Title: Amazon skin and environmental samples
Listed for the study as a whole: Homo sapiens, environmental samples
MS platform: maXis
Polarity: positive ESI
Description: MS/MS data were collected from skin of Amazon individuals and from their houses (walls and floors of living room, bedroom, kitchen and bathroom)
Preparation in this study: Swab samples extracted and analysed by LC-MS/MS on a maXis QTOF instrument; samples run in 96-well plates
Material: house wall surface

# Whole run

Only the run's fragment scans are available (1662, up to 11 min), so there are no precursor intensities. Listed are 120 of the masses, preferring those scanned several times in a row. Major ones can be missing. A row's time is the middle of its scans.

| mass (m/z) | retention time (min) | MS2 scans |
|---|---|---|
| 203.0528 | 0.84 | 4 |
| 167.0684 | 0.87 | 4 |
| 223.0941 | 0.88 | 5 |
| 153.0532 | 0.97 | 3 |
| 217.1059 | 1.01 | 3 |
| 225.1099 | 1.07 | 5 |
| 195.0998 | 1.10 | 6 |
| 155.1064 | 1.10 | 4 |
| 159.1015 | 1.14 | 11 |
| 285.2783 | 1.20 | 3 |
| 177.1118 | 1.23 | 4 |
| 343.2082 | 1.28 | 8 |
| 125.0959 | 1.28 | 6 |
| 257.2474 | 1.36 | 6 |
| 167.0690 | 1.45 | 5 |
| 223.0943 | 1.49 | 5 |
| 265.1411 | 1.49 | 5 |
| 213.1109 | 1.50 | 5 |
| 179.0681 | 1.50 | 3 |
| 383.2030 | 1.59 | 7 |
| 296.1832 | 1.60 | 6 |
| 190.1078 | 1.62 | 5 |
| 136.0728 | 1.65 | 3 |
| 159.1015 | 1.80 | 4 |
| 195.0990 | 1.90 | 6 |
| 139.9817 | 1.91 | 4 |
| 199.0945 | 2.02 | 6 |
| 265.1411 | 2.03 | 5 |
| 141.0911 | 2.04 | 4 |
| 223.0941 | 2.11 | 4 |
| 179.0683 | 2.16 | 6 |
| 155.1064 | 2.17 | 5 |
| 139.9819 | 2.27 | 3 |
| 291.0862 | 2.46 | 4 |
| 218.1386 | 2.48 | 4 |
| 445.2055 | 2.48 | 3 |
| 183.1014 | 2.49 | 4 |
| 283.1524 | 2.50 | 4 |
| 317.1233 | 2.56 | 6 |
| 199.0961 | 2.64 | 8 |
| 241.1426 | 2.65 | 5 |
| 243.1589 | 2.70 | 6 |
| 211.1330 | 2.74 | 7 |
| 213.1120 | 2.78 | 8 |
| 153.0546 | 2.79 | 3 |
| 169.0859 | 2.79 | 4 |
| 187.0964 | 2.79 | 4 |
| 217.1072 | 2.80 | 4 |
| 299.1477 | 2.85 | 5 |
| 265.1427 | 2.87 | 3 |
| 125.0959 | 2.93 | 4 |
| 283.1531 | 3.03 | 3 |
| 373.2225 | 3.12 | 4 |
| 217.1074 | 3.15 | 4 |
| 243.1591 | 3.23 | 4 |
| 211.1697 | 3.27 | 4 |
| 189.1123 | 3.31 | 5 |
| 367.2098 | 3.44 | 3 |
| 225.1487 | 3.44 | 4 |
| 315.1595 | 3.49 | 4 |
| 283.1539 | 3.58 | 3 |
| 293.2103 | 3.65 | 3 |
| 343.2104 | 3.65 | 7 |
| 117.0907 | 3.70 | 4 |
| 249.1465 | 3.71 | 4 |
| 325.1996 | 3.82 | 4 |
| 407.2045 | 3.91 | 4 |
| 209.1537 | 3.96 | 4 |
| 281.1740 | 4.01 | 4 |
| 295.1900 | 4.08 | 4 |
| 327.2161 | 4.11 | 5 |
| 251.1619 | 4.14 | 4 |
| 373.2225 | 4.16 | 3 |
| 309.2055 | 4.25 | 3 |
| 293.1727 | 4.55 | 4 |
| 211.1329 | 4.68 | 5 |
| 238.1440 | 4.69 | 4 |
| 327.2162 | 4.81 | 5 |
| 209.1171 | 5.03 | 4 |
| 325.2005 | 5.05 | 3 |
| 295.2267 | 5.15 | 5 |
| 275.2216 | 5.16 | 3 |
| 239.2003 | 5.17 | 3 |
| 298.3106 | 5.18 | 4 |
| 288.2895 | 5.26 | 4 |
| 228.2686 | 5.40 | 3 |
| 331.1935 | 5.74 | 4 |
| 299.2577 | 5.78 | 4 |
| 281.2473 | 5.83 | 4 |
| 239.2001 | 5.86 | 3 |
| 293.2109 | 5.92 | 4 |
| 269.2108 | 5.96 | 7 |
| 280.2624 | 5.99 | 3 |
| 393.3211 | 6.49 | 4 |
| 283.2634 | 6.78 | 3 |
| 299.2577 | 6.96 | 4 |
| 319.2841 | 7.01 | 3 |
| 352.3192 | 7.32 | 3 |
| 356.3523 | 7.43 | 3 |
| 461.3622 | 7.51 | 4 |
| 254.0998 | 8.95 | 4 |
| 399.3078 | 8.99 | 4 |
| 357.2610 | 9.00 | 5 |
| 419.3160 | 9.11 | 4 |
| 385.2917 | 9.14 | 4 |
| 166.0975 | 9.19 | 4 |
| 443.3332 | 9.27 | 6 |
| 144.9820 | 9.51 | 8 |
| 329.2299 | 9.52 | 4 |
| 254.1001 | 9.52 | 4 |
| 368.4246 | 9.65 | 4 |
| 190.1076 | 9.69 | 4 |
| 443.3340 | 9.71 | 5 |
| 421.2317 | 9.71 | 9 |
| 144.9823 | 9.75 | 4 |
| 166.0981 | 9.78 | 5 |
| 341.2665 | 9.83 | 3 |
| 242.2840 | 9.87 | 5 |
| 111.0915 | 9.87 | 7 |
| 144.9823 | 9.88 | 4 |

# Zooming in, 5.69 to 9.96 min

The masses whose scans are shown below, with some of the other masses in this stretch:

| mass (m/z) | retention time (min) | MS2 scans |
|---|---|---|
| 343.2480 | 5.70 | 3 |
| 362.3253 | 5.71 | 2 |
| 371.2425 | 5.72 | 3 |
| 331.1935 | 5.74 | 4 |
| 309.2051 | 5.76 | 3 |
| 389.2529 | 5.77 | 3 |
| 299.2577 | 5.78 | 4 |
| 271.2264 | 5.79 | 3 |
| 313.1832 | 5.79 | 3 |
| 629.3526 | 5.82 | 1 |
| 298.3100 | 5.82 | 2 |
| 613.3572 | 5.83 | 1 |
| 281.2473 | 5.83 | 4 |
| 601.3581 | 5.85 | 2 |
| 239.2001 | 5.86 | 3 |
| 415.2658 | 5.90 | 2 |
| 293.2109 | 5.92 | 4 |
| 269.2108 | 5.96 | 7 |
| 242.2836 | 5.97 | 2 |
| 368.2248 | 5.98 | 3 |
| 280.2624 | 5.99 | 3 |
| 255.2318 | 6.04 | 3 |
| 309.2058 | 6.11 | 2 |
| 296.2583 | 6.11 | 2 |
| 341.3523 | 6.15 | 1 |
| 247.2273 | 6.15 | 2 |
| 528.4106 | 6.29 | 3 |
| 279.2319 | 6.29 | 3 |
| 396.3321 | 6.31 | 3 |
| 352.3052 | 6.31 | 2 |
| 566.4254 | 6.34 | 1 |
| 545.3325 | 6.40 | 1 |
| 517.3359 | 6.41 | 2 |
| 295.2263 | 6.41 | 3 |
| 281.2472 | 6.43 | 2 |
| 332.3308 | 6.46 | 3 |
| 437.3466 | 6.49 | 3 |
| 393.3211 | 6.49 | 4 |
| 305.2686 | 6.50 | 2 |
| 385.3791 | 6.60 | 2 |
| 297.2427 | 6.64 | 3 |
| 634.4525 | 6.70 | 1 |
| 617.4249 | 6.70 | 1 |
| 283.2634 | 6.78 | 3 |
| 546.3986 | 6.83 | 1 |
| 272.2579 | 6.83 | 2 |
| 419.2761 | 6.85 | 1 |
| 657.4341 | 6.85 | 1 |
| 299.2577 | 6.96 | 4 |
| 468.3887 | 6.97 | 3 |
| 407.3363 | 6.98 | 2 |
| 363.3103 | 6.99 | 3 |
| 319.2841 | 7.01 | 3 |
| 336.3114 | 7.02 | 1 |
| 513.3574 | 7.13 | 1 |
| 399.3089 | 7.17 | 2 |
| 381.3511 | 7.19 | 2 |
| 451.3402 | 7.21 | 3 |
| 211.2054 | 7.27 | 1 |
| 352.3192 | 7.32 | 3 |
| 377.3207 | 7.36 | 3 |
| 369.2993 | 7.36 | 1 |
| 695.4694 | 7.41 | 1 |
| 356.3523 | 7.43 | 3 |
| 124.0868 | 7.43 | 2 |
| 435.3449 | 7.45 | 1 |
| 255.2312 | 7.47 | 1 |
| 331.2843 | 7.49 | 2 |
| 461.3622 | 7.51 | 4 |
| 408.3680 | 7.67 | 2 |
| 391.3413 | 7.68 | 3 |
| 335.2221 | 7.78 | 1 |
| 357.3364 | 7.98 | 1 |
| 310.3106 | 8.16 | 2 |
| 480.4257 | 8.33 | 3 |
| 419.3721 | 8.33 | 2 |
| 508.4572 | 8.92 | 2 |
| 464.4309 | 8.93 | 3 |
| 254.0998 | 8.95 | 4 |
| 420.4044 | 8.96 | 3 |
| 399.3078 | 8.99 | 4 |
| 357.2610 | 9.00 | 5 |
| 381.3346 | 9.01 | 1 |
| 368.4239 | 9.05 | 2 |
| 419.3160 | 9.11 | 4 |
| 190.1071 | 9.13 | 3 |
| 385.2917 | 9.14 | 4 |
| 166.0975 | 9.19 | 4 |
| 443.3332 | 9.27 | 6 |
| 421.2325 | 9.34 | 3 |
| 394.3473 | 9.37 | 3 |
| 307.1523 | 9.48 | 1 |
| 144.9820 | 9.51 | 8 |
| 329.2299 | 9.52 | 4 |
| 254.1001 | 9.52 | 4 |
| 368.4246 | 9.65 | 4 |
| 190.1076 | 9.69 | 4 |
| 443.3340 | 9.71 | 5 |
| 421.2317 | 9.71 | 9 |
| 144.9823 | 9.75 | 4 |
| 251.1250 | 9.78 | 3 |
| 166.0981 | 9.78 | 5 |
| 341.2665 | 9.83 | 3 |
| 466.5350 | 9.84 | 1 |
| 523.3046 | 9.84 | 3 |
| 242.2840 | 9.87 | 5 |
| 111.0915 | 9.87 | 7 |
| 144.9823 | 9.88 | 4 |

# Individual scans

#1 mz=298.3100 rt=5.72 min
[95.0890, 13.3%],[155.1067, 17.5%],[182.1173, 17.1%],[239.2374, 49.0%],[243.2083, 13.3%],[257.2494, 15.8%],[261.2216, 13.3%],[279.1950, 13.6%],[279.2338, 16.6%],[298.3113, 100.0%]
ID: Ion formula probably C19H40NO+. Much of the strong signal is not assigned to this ion.

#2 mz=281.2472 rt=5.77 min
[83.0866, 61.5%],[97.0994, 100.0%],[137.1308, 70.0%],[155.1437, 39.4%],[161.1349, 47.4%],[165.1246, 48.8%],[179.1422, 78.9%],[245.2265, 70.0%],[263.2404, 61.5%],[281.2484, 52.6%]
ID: The ion is C18H33O2+. Much of the strong signal is not assigned to this ion.

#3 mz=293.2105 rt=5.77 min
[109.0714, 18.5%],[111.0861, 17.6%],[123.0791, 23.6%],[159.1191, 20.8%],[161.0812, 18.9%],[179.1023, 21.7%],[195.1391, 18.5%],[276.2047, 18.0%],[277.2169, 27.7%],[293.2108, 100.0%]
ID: The ion is C18H29O3+. This scan alone may not settle the call. Much of the strong signal is not assigned to this ion.

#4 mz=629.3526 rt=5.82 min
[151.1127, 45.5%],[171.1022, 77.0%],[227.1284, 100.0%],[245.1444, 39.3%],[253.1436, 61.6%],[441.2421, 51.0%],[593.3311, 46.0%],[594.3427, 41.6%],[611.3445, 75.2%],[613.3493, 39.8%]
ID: Neutral losses: 2 H2O to 593.3311. Fragments with one fitting formula: 171.1022 C9H15O3+, 151.1127 C10H15O+.

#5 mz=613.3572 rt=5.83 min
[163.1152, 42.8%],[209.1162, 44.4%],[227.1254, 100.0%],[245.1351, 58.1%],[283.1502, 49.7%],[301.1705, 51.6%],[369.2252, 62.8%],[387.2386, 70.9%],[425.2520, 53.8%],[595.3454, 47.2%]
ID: Neutral losses: H2O to 595.3454.

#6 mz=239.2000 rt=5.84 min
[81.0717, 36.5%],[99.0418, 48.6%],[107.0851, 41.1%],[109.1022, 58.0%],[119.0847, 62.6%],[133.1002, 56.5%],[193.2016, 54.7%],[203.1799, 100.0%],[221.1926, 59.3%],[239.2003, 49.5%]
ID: The ion is C15H27O2+. Much of the strong signal is not assigned to this ion.

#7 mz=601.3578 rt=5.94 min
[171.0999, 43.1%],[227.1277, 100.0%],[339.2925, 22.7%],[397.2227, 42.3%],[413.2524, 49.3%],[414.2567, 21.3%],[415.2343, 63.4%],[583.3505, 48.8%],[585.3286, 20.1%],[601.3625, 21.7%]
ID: Ranked ion formulas (unconfirmed): C30H50N4NaO7+, score 0.12.

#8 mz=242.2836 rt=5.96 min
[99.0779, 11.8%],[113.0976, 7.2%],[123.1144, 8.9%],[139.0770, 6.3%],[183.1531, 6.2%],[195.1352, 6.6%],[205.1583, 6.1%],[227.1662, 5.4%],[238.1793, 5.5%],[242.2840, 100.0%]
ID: Ion formula probably C16H36N+. This scan alone may not settle the call.

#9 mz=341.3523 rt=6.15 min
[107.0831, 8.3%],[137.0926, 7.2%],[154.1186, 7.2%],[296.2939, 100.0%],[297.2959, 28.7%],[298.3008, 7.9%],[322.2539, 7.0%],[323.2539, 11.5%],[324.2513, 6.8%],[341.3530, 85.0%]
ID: Ion formula probably C21H45N2O+. The call may need more than this one scan.
Possible structures for C21H44N2O [M+H]+ (probability): N-[3-(dimethylamino)propyl]hexadecanamide, CCCCCCCCCCCCCCCC(=O)NCCCN(C)C (24%) | N-[2-(dimethylamino)ethyl]heptadecanamide, CCCCCCCCCCCCCCCCC(=O)NCCN(C)C (3%) | other (73%)
Peak assignments: 341.3530 = C21H45N2O+ precursor | 296.2939 = C19H38NO+ (loss of C2H7N)

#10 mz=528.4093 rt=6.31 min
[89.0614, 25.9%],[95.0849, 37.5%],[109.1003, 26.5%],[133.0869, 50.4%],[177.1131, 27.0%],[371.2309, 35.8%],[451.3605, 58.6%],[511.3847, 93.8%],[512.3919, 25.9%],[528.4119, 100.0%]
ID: Ion formula probably C26H58NO9+. This scan alone may not settle the call.

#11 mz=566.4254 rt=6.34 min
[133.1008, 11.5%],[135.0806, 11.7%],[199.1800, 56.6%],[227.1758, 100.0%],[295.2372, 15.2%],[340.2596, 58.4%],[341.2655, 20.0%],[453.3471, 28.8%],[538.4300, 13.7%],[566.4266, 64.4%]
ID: Likely formula C30H55N5O5 ([M+H]+, ion C30H56N5O5+). Class: Carboxylic acids and derivatives. This scan alone may not settle the call.
Possible structures for C30H55N5O5 [M+H]+ (probability): CC(C)CC1NC(=O)C(CC(C)C)NC(=O)C(CC(C)C)NC(=O)C(CC(C)C)NC(=O)C(CC(C)C)NC1=O (15%) | Viscumamide, CCC(C)C1NC(=O)C(CC(C)C)NC(=O)C(C(C)CC)NC(=O)C(CC(C)C)NC(=O)C(CC(C)C)NC1=O (11%) | Clavatustide C, CCC(C)C1NC(=O)C(CC(C)C)NC(=O)C(CC(C)C)NC(=O)C(CC(C)C)NC(=O)C(C(C)CC)NC1=O (6%) | Cyclo-(L-Ile-Leu-Leu-Leu-Leu), CCC(C)C1NC(=O)C(CC(C)C)NC(=O)C(CC(C)C)NC(=O)C(CC(C)C)NC(=O)C(CC(C)C)NC1=O (5%) | other (63%)
Peak assignments: 566.4266 = C30H56N5O5+ precursor | 538.4300 = C29H56N5O4+ (loss of CO) | 453.3471 = C29H45N2O2+ | 340.2596 = C18H34N3O3+ | 295.2372 = C17H31N2O2+ | 227.1758 = C12H23N2O2+ | 199.1800 = C11H23N2O+ | 135.0806 = C9H11O+ | 133.1008 = C10H13+

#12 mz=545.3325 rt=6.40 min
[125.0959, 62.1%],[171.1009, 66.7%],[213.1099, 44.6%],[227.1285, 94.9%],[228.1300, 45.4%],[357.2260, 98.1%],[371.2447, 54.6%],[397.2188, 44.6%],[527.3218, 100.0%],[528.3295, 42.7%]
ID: Ion formula probably C28H49O10+.
Peak assignments: 528.3295 = C28H48O9+• | 527.3218 = C28H47O9+ (loss of H2O) | 371.2447 = C20H35O6+ | 357.2260 = C19H33O6+ | 227.1285 = C12H19O4+ | 171.1009 = C9H15O3+ | 125.0959 = C8H13O+

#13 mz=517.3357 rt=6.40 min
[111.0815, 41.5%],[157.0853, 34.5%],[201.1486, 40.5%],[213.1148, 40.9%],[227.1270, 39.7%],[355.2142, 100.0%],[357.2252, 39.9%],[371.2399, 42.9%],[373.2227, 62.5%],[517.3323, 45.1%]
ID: Fragments with one fitting formula: 111.0815 C7H11O+.

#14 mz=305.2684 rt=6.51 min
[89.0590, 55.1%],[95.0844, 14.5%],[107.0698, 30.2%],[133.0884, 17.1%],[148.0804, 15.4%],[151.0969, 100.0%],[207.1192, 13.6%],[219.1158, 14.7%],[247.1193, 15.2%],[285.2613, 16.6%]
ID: Likely formula C17H36O4 ([M+H]+, ion C17H37O4+). Much of the strong signal is not assigned to this ion.

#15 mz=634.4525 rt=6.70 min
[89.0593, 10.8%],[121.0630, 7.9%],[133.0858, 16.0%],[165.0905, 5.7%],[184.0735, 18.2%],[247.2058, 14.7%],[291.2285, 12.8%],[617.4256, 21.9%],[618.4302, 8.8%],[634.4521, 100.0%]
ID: Neutral losses: NH3 to 617.4256. Fragments with one fitting formula: 89.0593 C4H9O2+.

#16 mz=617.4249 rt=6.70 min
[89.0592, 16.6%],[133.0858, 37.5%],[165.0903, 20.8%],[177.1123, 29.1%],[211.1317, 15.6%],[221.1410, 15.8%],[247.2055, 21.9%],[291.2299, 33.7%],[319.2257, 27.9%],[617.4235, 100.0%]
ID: [M+H]+ of C33H60O10, probably Nonoxynol-9, CCCCCCCCCc1ccc(OCCOCCOCCOCCOCCOCCOCCOCCOCCO)cc1.

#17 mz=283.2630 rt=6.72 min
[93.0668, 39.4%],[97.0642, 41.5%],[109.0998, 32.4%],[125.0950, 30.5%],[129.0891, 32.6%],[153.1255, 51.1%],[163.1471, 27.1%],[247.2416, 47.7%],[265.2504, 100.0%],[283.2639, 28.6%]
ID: The ion is C18H35O2+. Much of the strong signal is not assigned to this ion.

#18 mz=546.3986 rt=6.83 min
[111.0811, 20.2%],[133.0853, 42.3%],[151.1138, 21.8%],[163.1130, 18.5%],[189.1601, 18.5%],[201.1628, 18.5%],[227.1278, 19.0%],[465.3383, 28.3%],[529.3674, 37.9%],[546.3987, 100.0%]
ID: The ion is C29H56NO8+. This scan alone may not settle the call.

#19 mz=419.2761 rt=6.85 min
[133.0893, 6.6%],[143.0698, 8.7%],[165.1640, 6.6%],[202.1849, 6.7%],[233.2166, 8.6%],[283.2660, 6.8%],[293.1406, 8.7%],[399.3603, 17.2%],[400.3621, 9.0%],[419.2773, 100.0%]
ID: Ion formula probably C23H40NaO5+. This ion alone may not settle the call.

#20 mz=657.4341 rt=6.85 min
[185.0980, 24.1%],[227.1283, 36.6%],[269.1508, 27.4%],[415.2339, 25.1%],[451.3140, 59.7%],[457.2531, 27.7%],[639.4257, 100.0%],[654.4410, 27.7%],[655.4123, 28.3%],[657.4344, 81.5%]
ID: Neutral losses: H2O to 639.4257. Ranked ion formulas (unconfirmed): C34H61N2O10+, score 0.47.

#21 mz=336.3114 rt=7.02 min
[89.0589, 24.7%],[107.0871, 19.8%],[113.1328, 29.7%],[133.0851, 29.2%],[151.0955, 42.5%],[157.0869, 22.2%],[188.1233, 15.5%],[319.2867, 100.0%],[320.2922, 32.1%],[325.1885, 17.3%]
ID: Ion formula probably C18H42NO4+. This ion alone may not settle the call.

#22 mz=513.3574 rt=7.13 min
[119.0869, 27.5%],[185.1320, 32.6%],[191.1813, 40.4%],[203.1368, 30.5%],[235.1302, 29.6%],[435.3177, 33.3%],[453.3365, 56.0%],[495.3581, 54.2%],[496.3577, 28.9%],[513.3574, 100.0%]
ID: Ion formula probably C32H49O5+. This scan alone may not settle the call. Much of the strong signal is not assigned to this ion.

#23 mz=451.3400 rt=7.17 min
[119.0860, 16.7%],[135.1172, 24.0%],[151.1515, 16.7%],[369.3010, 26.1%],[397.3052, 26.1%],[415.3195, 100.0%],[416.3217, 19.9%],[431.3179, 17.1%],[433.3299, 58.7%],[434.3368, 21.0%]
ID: Ion formula probably C27H47O5+. This scan alone may not settle the call.
Peak assignments: 434.3368 = C27H46O4+• | 433.3299 = C27H45O4+ (loss of H2O) | 415.3195 = C27H43O3+ (loss of 2 H2O) | 369.3010 = C22H41O4+ (loss of C5H6O) | 135.1172 = C10H15+ | 119.0860 = C9H11+

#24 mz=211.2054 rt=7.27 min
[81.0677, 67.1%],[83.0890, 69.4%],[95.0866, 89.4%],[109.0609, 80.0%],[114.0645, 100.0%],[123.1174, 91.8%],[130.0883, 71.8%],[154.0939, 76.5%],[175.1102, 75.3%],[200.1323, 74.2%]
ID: Ion formula probably C14H27O+. Much of the strong signal is not assigned to this ion.

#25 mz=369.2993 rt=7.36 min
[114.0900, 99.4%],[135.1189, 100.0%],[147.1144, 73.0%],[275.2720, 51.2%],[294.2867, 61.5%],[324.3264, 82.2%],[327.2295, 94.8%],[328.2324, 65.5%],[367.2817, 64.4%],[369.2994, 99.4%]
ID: Ion formula probably C22H41O4+. Much of the strong signal is not assigned to this ion.

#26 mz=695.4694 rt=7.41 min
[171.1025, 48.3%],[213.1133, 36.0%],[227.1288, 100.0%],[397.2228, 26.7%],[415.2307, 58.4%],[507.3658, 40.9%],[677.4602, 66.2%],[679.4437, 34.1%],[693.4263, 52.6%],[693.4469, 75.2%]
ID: Neutral losses: H2O to 677.4602. Fragments with one fitting formula: 171.1025 C9H15O3+.

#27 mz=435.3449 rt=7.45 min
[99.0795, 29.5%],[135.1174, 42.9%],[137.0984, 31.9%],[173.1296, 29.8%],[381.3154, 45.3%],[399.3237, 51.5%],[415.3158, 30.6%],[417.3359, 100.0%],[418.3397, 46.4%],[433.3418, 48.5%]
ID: Ion formula probably C27H47O4+. This scan alone may not settle the call. Much of the strong signal is not assigned to this ion.

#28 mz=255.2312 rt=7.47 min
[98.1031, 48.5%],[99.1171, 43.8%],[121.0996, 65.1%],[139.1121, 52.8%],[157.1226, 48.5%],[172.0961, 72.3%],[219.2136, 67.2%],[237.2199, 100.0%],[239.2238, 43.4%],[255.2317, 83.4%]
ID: The ion is C16H31O2+.

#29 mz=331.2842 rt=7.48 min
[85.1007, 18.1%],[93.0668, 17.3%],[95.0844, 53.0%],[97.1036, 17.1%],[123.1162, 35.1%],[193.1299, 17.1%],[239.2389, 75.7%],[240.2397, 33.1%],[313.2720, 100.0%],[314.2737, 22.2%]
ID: The ion is C19H39O4+.

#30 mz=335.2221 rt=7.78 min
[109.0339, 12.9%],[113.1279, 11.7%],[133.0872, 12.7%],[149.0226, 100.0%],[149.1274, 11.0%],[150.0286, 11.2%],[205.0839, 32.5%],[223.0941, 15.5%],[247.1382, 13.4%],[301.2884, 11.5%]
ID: Likely formula C20H30O4 ([M+H]+, ion C20H31O4+).

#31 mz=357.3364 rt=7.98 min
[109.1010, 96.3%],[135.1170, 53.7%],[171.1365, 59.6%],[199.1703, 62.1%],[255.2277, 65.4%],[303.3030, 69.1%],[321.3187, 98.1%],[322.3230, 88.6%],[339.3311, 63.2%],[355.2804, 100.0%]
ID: The ion is C22H45O3+. This ion alone may not settle the call.

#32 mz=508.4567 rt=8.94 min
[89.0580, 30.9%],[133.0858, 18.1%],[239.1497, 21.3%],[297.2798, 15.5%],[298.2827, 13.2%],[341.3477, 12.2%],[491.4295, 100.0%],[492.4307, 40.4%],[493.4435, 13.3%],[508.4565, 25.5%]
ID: Ion formula probably C28H62NO6+.
Possible structures for C28H58O6 [M+NH4]+ (probability): 2-[2-[2-[2-(2-octadecoxyethoxy)ethoxy]ethoxy]ethoxy]ethanol, CCCCCCCCCCCCCCCCCCOCCOCCOCCOCCOCCO (20%) | other (80%)
Peak assignments: 508.4565 = C28H62NO6+ precursor | 491.4295 = C28H59O6+ (loss of NH3) | 239.1497 = C10H23O6+

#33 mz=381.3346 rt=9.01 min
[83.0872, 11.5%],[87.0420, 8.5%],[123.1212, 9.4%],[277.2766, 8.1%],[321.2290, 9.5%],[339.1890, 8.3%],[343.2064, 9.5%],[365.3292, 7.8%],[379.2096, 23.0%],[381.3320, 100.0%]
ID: Ion formula probably C22H46NaO3+. This ion alone may not settle the call.

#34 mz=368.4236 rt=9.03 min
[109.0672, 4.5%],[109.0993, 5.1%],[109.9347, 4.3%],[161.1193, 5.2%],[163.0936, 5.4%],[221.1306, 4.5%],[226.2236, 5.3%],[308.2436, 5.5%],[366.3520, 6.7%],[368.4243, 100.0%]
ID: Ion formula probably C25H54N+. This scan alone may not settle the call.

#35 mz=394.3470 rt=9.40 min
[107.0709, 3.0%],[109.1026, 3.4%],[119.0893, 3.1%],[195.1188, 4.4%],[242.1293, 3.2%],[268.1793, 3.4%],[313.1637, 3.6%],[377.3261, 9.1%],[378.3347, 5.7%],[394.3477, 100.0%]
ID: Ion formula probably C28H44N+. The call may need more than this one scan.

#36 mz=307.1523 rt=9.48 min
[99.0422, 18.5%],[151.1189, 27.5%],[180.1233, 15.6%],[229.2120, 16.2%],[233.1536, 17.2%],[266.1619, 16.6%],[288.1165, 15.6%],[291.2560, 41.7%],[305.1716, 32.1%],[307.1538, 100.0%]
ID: Not annotated.

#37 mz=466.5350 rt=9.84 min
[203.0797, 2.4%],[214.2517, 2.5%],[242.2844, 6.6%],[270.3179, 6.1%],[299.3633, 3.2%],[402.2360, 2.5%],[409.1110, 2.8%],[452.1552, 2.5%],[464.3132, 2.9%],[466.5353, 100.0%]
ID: The ion is C32H68N+.

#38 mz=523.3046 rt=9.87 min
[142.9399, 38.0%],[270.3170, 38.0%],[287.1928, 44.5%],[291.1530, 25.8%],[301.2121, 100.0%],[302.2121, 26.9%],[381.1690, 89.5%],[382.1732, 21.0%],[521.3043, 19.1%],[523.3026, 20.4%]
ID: Not annotated.

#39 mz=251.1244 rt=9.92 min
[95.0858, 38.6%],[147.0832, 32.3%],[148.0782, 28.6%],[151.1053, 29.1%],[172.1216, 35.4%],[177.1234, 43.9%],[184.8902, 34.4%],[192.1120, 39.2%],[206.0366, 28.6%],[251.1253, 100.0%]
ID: Ion formula probably C12H20NaO4+. This scan alone may not settle the call.

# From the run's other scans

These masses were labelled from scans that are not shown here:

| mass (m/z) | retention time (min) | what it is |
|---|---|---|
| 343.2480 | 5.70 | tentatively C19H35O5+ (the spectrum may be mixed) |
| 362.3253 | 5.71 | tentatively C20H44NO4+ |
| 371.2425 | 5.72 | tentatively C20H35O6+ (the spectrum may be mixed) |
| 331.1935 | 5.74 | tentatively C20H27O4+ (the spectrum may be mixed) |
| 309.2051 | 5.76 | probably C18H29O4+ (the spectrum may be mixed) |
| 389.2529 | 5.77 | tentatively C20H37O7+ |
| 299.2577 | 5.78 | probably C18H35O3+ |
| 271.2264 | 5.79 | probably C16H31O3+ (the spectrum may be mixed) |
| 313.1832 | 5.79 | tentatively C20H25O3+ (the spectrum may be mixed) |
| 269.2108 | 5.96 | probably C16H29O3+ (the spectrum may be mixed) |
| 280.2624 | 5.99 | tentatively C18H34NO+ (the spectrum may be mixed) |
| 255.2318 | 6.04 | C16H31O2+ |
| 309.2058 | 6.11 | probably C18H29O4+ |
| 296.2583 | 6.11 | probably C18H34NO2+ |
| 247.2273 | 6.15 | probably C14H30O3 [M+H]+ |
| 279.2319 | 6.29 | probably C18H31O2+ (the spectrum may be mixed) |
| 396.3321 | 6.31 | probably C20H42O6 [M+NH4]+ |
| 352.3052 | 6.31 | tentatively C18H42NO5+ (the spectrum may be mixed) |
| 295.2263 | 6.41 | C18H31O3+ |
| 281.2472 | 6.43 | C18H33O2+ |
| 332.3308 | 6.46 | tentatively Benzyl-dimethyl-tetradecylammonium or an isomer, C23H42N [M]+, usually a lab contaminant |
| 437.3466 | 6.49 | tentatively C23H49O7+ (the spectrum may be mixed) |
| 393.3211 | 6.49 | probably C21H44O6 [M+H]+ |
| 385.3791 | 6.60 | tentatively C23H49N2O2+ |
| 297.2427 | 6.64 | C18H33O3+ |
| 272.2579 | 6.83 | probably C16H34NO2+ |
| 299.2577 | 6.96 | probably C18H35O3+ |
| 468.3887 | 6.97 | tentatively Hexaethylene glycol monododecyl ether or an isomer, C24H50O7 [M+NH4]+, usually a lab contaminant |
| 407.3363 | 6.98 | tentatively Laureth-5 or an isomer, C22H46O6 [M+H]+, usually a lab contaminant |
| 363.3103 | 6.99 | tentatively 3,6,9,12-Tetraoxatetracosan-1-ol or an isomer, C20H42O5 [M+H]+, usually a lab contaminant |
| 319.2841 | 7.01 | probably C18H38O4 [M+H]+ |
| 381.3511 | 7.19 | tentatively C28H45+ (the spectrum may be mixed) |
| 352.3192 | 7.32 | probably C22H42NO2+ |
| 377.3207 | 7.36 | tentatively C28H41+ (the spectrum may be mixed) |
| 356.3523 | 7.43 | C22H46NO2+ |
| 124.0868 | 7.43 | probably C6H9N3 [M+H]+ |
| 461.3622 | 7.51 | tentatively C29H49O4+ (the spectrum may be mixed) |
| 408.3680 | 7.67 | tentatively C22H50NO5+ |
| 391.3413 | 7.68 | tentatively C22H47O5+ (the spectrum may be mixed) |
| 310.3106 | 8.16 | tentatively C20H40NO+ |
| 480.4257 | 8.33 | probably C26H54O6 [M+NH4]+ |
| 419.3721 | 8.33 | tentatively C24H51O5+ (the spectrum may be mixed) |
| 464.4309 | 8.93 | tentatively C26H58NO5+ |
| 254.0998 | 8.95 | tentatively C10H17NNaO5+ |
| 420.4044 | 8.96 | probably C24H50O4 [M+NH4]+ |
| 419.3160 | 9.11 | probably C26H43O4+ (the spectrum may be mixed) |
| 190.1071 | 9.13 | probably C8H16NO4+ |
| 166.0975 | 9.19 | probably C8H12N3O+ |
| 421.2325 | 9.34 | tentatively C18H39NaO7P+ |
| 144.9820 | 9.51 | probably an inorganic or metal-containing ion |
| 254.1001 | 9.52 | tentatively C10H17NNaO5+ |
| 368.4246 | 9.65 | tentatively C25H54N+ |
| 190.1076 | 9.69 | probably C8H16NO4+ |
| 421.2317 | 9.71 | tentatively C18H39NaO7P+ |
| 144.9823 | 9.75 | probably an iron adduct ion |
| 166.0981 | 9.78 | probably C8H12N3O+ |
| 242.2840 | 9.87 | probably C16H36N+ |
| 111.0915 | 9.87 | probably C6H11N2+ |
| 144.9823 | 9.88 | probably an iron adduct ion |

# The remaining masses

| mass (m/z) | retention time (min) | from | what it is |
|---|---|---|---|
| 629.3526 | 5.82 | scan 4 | no label |
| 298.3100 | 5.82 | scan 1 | tentatively C19H40NO+ (the spectrum may be mixed) |
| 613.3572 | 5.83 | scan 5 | no label |
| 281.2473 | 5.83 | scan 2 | probably C18H33O2+ (the spectrum may be mixed) |
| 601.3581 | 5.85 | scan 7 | no label |
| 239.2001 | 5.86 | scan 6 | probably C15H27O2+ (the spectrum may be mixed) |
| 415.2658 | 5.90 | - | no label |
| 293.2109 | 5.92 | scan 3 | probably C18H29O3+ (the spectrum may be mixed) |
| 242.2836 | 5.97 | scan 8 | tentatively C16H36N+ |
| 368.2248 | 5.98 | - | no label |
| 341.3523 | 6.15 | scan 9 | tentatively C21H45N2O+ |
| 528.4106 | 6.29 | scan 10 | tentatively C26H58NO9+ |
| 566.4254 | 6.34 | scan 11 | probably C30H55N5O5 [M+H]+ |
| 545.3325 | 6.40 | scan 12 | tentatively C28H49O10+ |
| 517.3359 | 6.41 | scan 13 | no label |
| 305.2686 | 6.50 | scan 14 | probably C17H36O4 [M+H]+ (the spectrum may be mixed) |
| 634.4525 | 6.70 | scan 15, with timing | probably [M+NH4]+ of the molecule that gives 617.4249 (likely Nonoxynol-9), usually a lab contaminant |
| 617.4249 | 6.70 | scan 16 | likely Nonoxynol-9, C33H60O10 [M+H]+, usually a lab contaminant |
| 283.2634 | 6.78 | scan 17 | probably C18H35O2+ (the spectrum may be mixed) |
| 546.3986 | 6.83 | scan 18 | probably C29H56NO8+ |
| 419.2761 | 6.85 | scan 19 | tentatively C23H40NaO5+ |
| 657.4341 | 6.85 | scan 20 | no label |
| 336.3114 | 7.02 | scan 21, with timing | probably [M+NH4]+ of the molecule that gives 319.2841 (C18H38O4) |
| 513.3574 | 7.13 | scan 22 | tentatively C32H49O5+ (the spectrum may be mixed) |
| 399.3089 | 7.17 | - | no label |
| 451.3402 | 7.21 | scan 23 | tentatively C27H47O5+ |
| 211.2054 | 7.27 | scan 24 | tentatively C14H27O+ (the spectrum may be mixed) |
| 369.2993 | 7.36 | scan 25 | tentatively C22H41O4+ (the spectrum may be mixed) |
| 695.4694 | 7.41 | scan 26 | no label |
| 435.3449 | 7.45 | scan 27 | tentatively C27H47O4+ (the spectrum may be mixed) |
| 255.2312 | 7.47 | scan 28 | probably C16H31O2+ |
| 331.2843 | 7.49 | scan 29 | probably C19H39O4+ |
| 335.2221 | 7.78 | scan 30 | probably C20H30O4 [M+H]+ |
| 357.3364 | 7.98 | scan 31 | probably C22H45O3+ |
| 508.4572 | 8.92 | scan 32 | tentatively C28H62NO6+ |
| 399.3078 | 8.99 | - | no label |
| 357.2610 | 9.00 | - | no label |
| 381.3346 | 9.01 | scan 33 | tentatively C22H46NaO3+ |
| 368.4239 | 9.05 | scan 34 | tentatively C25H54N+ |
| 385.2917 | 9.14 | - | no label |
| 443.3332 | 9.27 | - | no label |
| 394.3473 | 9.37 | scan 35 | tentatively C28H44N+ |
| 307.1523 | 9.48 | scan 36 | no label |
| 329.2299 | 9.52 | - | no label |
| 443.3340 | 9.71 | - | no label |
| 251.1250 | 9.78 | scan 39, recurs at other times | tentatively C12H20NaO4+ (perhaps background, or a peak's tail) |
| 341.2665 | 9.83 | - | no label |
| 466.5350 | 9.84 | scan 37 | probably C32H68N+ |
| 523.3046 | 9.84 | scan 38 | no label |

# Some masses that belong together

- At 6.70 min, 2 masses probably come from one molecule, likely Nonoxynol-9 (C33H60O10), usually a lab contaminant: 617.4249 [M+H]+ and 634.4525 [M+NH4]+.
- At 7.01 min, 2 masses probably come from one molecule, C18H38O4: 319.2841 [M+H]+ and 336.3114 [M+NH4]+.